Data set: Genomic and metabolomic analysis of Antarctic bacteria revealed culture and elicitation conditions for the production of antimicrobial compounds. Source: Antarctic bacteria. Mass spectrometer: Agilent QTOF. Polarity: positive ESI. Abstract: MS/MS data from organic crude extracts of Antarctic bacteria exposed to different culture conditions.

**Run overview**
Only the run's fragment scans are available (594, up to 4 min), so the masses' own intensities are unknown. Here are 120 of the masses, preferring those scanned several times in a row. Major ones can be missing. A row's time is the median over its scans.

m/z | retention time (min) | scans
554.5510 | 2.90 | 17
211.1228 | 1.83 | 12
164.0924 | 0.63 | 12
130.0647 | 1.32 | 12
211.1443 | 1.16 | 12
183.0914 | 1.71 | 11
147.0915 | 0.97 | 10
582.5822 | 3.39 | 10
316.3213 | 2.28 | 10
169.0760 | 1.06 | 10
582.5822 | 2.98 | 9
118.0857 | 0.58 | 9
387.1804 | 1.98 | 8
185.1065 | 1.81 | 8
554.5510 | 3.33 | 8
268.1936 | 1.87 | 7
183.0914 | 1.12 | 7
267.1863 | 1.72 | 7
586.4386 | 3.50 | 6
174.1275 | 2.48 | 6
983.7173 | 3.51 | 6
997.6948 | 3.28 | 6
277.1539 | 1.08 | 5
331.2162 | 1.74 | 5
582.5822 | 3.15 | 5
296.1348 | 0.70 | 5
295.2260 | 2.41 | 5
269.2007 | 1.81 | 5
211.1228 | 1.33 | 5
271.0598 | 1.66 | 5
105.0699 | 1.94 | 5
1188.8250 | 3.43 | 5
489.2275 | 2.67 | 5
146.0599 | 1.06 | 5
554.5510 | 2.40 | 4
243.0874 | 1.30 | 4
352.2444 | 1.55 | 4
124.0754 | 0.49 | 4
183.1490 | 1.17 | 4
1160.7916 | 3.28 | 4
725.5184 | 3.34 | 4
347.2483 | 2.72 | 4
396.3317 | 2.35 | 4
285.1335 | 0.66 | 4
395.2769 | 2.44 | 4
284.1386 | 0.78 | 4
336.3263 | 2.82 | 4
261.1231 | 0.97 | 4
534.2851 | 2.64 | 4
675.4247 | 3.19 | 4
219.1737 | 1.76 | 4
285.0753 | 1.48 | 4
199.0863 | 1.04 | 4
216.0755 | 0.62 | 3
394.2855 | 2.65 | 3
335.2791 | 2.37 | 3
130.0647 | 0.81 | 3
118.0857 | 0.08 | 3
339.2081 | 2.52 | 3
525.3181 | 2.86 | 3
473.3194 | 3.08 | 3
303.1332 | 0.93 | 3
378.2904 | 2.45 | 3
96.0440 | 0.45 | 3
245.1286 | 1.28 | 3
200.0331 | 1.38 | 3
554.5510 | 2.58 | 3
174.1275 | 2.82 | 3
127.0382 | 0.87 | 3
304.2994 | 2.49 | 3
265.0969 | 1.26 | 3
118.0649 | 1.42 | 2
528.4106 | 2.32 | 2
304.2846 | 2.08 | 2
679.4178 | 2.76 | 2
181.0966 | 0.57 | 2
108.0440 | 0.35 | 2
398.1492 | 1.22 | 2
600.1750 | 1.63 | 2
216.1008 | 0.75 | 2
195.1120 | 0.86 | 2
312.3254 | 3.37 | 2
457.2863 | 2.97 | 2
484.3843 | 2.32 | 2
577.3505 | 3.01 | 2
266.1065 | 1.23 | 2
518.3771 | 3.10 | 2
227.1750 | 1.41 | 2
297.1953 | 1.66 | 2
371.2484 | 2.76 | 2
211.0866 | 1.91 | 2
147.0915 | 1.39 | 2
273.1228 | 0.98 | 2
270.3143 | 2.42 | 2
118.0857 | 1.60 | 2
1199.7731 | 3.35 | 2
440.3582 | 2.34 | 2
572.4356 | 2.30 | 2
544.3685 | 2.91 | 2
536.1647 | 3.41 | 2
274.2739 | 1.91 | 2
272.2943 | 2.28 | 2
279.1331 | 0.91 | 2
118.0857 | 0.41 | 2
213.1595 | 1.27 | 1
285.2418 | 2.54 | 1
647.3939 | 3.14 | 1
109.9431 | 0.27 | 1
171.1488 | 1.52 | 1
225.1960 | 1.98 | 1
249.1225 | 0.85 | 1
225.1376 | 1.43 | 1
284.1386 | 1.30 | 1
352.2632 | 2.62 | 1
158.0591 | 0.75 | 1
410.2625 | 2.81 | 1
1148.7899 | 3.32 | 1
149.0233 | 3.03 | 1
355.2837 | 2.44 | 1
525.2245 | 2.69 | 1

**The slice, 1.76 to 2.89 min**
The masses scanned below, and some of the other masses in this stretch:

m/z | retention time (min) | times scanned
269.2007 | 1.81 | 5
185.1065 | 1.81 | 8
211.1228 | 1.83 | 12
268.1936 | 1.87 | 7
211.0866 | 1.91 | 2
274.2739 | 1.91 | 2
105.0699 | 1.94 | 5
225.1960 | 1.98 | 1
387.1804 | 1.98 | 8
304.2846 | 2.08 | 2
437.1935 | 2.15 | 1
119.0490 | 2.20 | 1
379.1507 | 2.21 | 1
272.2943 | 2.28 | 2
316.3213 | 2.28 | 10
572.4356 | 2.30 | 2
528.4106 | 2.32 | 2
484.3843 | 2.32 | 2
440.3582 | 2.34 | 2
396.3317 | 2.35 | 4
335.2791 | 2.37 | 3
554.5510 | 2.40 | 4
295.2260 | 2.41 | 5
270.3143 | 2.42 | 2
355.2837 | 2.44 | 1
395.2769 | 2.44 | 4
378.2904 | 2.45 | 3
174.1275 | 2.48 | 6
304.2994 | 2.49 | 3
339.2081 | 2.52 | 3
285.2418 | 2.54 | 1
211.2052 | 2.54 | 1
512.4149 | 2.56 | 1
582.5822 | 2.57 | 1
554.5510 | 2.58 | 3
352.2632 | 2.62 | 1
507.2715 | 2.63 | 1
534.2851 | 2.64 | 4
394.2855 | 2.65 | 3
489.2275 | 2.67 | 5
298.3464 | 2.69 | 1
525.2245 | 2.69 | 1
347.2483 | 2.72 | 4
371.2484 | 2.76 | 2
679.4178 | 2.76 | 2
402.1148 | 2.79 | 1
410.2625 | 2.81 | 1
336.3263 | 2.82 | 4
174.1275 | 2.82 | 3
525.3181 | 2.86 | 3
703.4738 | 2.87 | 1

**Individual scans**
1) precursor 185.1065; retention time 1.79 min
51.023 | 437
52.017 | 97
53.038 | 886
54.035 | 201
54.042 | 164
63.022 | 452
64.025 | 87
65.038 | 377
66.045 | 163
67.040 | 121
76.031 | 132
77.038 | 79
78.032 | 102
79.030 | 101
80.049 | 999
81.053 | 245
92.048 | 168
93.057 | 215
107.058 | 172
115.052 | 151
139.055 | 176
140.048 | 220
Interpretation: Likely formula C12H12N2 ([M+H]+, ion C12H13N2+).
Assigned peaks:
  51.023 = C4H3+
  52.017 = C3H2N+
  53.038 = C4H5+
  54.035 = C3H4N+
  63.022 = C5H3+
  65.038 = C5H5+
  77.038 = C6H5+
  78.032 = C5H4N+
  79.030 = C4H3N2+
  80.049 = C5H6N+
  92.048 = C6H6N+
  139.055 = C11H7+
  140.048 = C10H6N+

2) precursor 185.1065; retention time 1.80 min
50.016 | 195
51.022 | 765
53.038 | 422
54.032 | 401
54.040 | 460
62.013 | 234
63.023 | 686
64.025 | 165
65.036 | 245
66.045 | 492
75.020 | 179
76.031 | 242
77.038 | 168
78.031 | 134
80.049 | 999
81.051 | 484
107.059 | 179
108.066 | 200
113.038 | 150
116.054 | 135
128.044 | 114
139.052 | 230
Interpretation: Likely formula C12H12N2 ([M+H]+, ion C12H13N2+).
Assigned peaks:
  51.022 = C4H3+
  53.038 = C4H5+
  54.032 = C3H4N+
  63.023 = C5H3+
  77.038 = C6H5+
  80.049 = C5H6N+
  107.059 = C6H7N2+
  113.038 = C9H5+

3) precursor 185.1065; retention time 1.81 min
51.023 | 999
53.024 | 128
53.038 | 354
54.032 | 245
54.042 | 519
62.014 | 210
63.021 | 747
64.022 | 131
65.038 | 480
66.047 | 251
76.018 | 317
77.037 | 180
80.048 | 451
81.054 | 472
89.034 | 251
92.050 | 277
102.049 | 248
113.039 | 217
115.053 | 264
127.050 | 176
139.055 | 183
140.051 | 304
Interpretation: Likely formula C12H12N2 ([M+H]+, ion C12H13N2+).
Assigned peaks:
  51.023 = C4H3+
  53.038 = C4H5+
  63.021 = C5H3+
  65.038 = C5H5+
  77.037 = C6H5+
  80.048 = C5H6N+
  92.050 = C6H6N+
  113.039 = C9H5+
  115.053 = C9H7+
  139.055 = C11H7+

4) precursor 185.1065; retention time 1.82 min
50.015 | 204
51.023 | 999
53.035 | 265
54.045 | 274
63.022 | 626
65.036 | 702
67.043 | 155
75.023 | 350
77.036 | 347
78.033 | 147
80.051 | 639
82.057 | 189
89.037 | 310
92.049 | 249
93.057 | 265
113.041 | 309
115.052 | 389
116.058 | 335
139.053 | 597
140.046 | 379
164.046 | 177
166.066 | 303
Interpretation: Likely formula C12H12N2 ([M+H]+, ion C12H13N2+).
Assigned peaks:
  51.023 = C4H3+
  63.022 = C5H3+
  78.033 = C5H4N+
  80.051 = C5H6N+
  89.037 = C7H5+
  92.049 = C6H6N+
  139.053 = C11H7+

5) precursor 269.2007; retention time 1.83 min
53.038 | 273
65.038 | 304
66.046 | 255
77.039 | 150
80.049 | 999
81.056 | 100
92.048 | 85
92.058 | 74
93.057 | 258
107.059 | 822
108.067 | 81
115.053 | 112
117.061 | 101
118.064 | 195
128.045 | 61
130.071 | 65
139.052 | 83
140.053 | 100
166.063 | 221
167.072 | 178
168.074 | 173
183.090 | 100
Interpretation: [M+H]+ of C18H24N2, probably 6PPD, CC(C)CC(C)Nc1ccc(Nc2ccccc2)cc1. Likely class: Organonitrogen compounds.
Assigned peaks:
  53.038 = C4H5+
  65.038 = C5H5+
  77.039 = C6H5+ phenyl
  80.049 = C5H6N+
  92.048 = C6H6N+
  107.059 = C6H7N2+
  115.053 = C9H7+
  118.064 = C8H8N+
  183.090 = C12H11N2+
Ranked candidates for C18H24N2 [M+H]+:
  87% 6PPD, CC(C)CC(C)Nc1ccc(Nc2ccccc2)cc1
  4% 4-N-hexan-2-yl-1-N-phenylbenzene-1,4-diamine, CCCCC(C)Nc1ccc(Nc2ccccc2)cc1
  9% other

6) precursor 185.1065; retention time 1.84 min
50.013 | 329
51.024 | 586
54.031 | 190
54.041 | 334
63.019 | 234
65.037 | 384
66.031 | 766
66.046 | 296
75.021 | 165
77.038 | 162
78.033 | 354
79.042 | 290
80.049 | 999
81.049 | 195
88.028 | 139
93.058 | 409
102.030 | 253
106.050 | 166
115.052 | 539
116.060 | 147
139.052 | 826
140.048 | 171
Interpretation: Likely formula C12H12N2 ([M+H]+, ion C12H13N2+).
Assigned peaks:
  51.024 = C4H3+
  77.038 = C6H5+
  78.033 = C5H4N+
  80.049 = C5H6N+
  115.052 = C9H7+
  140.048 = C10H6N+

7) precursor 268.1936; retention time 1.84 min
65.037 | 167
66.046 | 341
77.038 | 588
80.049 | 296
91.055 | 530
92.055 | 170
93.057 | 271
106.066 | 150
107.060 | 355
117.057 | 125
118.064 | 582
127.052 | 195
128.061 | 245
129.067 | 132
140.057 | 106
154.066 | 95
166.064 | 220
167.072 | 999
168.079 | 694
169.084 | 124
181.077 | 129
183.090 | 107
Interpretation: Formula: undetermined. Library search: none.

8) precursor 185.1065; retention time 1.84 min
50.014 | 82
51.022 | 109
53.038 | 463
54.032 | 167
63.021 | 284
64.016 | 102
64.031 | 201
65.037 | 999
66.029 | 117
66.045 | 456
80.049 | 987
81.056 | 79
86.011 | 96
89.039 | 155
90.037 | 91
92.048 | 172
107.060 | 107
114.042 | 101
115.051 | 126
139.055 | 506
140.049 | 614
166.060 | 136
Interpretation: Likely formula C12H12N2 ([M+H]+, ion C12H13N2+).
Assigned peaks:
  51.022 = C4H3+
  53.038 = C4H5+
  63.021 = C5H3+
  64.016 = C4H2N+
  65.037 = C5H5+
  80.049 = C5H6N+
  89.039 = C7H5+
  92.048 = C6H6N+
  107.060 = C6H7N2+
  139.055 = C11H7+
  140.049 = C10H6N+

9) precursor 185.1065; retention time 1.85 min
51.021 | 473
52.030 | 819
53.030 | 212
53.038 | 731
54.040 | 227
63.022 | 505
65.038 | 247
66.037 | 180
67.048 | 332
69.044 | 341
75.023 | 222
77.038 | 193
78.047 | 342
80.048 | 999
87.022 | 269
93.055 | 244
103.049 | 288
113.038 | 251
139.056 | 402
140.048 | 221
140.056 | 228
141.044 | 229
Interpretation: Likely formula C12H12N2 ([M+H]+, ion C12H13N2+).
Assigned peaks:
  51.021 = C4H3+
  53.038 = C4H5+
  63.022 = C5H3+
  65.038 = C5H5+
  69.044 = C3H5N2+
  77.038 = C6H5+
  80.048 = C5H6N+
  113.038 = C9H5+
  140.048 = C10H6N+
  141.044 = C9H5N2+
Ranked candidates for C12H12N2 [M+H]+:
  17% N-Phenyl-1,4-benzenediamine, Nc1ccc(Nc2ccccc2)cc1
  6% 2-N-phenylbenzene-1,2-diamine, Nc1ccccc1Nc1ccccc1
  77% other

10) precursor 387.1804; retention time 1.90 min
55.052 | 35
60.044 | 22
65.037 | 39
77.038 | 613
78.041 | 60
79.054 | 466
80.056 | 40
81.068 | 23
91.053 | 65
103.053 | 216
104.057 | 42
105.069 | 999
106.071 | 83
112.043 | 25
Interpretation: Formula candidates: C23H23N4O2+ 0.29. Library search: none.

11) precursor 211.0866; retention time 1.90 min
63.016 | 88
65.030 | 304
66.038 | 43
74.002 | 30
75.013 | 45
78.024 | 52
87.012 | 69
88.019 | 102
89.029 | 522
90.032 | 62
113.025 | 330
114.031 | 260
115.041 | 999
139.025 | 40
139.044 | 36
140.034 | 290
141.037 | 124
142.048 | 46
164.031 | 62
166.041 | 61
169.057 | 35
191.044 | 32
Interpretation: Tentative composition C13H11N2O+. A better scan would help confirm this. Much of the strong signal is not assigned to this ion.

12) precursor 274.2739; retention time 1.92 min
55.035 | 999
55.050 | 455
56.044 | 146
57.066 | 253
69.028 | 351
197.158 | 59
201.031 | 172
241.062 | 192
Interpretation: Tentative composition C16H36NO2+. Much of the strong signal is not assigned to this ion.

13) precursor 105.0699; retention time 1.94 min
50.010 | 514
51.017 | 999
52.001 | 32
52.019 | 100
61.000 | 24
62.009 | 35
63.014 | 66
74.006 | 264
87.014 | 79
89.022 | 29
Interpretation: Composition C8H9+; not identified further. Much of the strong signal is not assigned to this ion.

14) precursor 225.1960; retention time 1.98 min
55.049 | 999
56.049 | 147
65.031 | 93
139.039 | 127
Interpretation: Composition C13H25N2O+; not identified further. A better scan would help confirm this. Much of the strong signal is not assigned to this ion.

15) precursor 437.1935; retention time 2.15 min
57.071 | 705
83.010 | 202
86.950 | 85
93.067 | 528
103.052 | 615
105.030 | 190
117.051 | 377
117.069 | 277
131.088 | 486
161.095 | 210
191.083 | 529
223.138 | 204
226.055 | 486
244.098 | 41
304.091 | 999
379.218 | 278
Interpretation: Tentative composition C24H30NaO6+. A better scan would help confirm this.
Assigned peaks:
  57.071 = C4H9+
  83.010 = C2H4NaO2+
  105.030 = C5H6NaO+
  117.069 = C9H9+
Ranked candidates for C24H30O6 [M+Na]+:
  24% Eplerenone, COC(=O)C1CC2=CC(=O)CCC2(C)C23OC2CC2(C)C(CCC24CCC(=O)O4)C13
  76% other

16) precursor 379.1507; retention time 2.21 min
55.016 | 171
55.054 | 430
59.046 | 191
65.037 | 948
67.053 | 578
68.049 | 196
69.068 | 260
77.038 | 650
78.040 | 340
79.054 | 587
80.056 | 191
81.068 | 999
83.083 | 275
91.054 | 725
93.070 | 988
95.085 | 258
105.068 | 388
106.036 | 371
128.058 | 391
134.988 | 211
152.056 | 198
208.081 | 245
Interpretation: Small ions: 95.085 C7H11+, 93.070 C7H9+, 69.068 C5H9+, 55.054 C4H7+. Formula: undetermined. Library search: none.

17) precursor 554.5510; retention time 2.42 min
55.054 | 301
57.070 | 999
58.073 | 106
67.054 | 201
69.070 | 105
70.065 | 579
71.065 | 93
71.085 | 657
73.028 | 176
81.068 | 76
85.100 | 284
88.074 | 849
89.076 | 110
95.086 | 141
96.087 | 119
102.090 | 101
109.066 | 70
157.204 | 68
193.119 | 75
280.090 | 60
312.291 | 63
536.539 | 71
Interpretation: Tentative composition C35H72NO3+.
Assigned peaks:
  55.054 = C4H7+
  57.070 = C4H9+
  67.054 = C5H7+
  69.070 = C5H9+
  71.085 = C5H11+
  73.028 = C3H5O2+
  81.068 = C6H9+
  85.100 = C6H13+
  95.086 = C7H11+
  312.291 = C19H38NO2+
  536.539 = C35H70NO2+

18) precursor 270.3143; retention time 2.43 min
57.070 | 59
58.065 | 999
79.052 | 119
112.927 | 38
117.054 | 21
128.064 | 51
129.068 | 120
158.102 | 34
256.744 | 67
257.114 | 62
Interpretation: Composition C18H40N+; not identified further. Likely class: Organonitrogen compounds.
Assigned peaks:
  57.070 = C4H9+
  58.065 = C3H8N+

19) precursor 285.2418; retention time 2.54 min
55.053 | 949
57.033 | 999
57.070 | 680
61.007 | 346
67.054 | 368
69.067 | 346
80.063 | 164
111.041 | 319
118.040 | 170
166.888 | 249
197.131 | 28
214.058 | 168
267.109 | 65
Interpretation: Likely formula C17H32O3 ([M+H]+, ion C17H33O3+).
Assigned peaks:
  55.053 = C4H7+
  57.033 = C3H5O+
  57.070 = C4H9+
  67.054 = C5H7+

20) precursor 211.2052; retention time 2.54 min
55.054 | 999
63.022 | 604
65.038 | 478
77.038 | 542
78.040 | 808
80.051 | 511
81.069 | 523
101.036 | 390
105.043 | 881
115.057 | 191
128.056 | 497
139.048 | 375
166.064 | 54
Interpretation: Tentative composition C14H27O+. Another ion of the same compound would help confirm this. Much of the strong signal is not assigned to this ion.

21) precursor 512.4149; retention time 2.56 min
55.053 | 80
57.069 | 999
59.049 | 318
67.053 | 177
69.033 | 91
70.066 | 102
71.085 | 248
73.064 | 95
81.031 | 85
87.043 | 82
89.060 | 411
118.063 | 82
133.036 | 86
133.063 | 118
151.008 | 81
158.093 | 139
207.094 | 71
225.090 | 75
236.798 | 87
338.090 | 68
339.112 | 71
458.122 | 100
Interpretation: Likely formula C26H54O8 ([M+NH4]+, ion C26H58NO8+). Likely class: Organooxygen compounds. A better scan would help confirm this.
Assigned peaks:
  55.053 = C4H7+
  57.069 = C4H9+
  59.049 = C3H7O+
  67.053 = C5H7+
  69.033 = C4H5O+
  71.085 = C5H11+
  73.064 = C4H9O+
  87.043 = C4H7O2+
  89.060 = C4H9O2+
  133.063 = C9H9O+
Ranked candidates for C26H54O8 [M+NH4]+:
  39% Dodecylheptaglycol, CCCCCCCCCCCCOCCOCCOCCOCCOCCOCCOCCO
  61% other

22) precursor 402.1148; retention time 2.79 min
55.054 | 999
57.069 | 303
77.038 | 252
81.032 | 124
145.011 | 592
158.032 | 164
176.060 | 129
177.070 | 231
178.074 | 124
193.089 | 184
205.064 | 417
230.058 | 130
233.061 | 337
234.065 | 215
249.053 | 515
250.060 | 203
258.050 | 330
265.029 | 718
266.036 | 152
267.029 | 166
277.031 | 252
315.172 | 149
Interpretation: Small ions: 57.069 C4H9+, 55.054 C4H7+. Formula candidates: C18H21NNaO8+ 0.16. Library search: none.

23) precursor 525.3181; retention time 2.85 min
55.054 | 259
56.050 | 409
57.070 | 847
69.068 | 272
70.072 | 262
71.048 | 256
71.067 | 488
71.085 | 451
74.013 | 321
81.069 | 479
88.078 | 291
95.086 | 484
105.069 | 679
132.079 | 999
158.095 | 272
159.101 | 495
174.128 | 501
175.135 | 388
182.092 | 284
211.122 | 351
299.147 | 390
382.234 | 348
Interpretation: Small ions: 95.086 C7H11+, 71.085 C5H11+, 57.070 C4H9+, 56.050 C3H6N+, 55.054 C4H7+. Formula: undetermined. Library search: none.

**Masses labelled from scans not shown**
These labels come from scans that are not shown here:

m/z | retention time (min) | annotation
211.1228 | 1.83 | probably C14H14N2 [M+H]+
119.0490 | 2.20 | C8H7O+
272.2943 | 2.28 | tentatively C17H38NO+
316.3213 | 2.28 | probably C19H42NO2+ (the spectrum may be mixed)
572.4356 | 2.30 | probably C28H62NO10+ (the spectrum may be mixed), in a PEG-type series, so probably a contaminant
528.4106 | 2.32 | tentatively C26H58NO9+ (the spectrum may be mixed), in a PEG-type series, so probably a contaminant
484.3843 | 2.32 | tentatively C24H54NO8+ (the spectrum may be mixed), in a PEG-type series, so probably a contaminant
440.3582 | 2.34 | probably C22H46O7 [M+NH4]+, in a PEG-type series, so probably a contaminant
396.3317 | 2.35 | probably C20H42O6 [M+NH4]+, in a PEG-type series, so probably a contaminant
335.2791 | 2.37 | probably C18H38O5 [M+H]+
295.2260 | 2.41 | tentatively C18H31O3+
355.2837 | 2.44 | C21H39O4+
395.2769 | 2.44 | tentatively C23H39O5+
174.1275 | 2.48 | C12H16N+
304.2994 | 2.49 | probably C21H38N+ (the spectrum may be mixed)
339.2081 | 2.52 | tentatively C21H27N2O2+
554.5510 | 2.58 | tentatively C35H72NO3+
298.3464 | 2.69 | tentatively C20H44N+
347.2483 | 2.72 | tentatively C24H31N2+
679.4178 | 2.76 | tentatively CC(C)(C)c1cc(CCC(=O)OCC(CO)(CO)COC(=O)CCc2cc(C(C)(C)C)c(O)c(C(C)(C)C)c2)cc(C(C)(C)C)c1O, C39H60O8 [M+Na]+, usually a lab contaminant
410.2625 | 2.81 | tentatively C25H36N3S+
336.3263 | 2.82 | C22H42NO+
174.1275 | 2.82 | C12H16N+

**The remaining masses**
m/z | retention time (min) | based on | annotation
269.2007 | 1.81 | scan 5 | likely 6PPD, C18H24N2 [M+H]+, usually a lab contaminant
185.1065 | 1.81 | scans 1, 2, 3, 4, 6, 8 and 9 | probably C12H12N2 [M+H]+
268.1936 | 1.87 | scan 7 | unassigned
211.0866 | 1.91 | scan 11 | tentatively C13H11N2O+ (the spectrum may be mixed)
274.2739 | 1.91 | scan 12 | tentatively C16H36NO2+ (the spectrum may be mixed)
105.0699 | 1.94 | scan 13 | probably C8H9+ (the spectrum may be mixed)
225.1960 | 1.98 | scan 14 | probably C13H25N2O+ (the spectrum may be mixed)
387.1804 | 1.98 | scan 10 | unassigned
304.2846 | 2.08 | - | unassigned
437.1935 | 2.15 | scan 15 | tentatively C24H30NaO6+
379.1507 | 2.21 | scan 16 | unassigned
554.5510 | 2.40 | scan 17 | tentatively C35H72NO3+
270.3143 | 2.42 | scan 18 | C18H40N+
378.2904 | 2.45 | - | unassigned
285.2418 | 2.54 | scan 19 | probably C17H32O3 [M+H]+
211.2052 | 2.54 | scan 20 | tentatively C14H27O+ (the spectrum may be mixed)
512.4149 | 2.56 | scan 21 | probably C26H54O8 [M+NH4]+
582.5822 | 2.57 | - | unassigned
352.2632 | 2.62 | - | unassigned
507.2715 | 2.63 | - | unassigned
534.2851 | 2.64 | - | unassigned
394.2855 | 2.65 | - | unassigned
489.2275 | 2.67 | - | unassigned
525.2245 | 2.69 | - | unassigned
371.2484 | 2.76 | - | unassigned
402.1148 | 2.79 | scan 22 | unassigned
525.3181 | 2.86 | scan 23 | unassigned
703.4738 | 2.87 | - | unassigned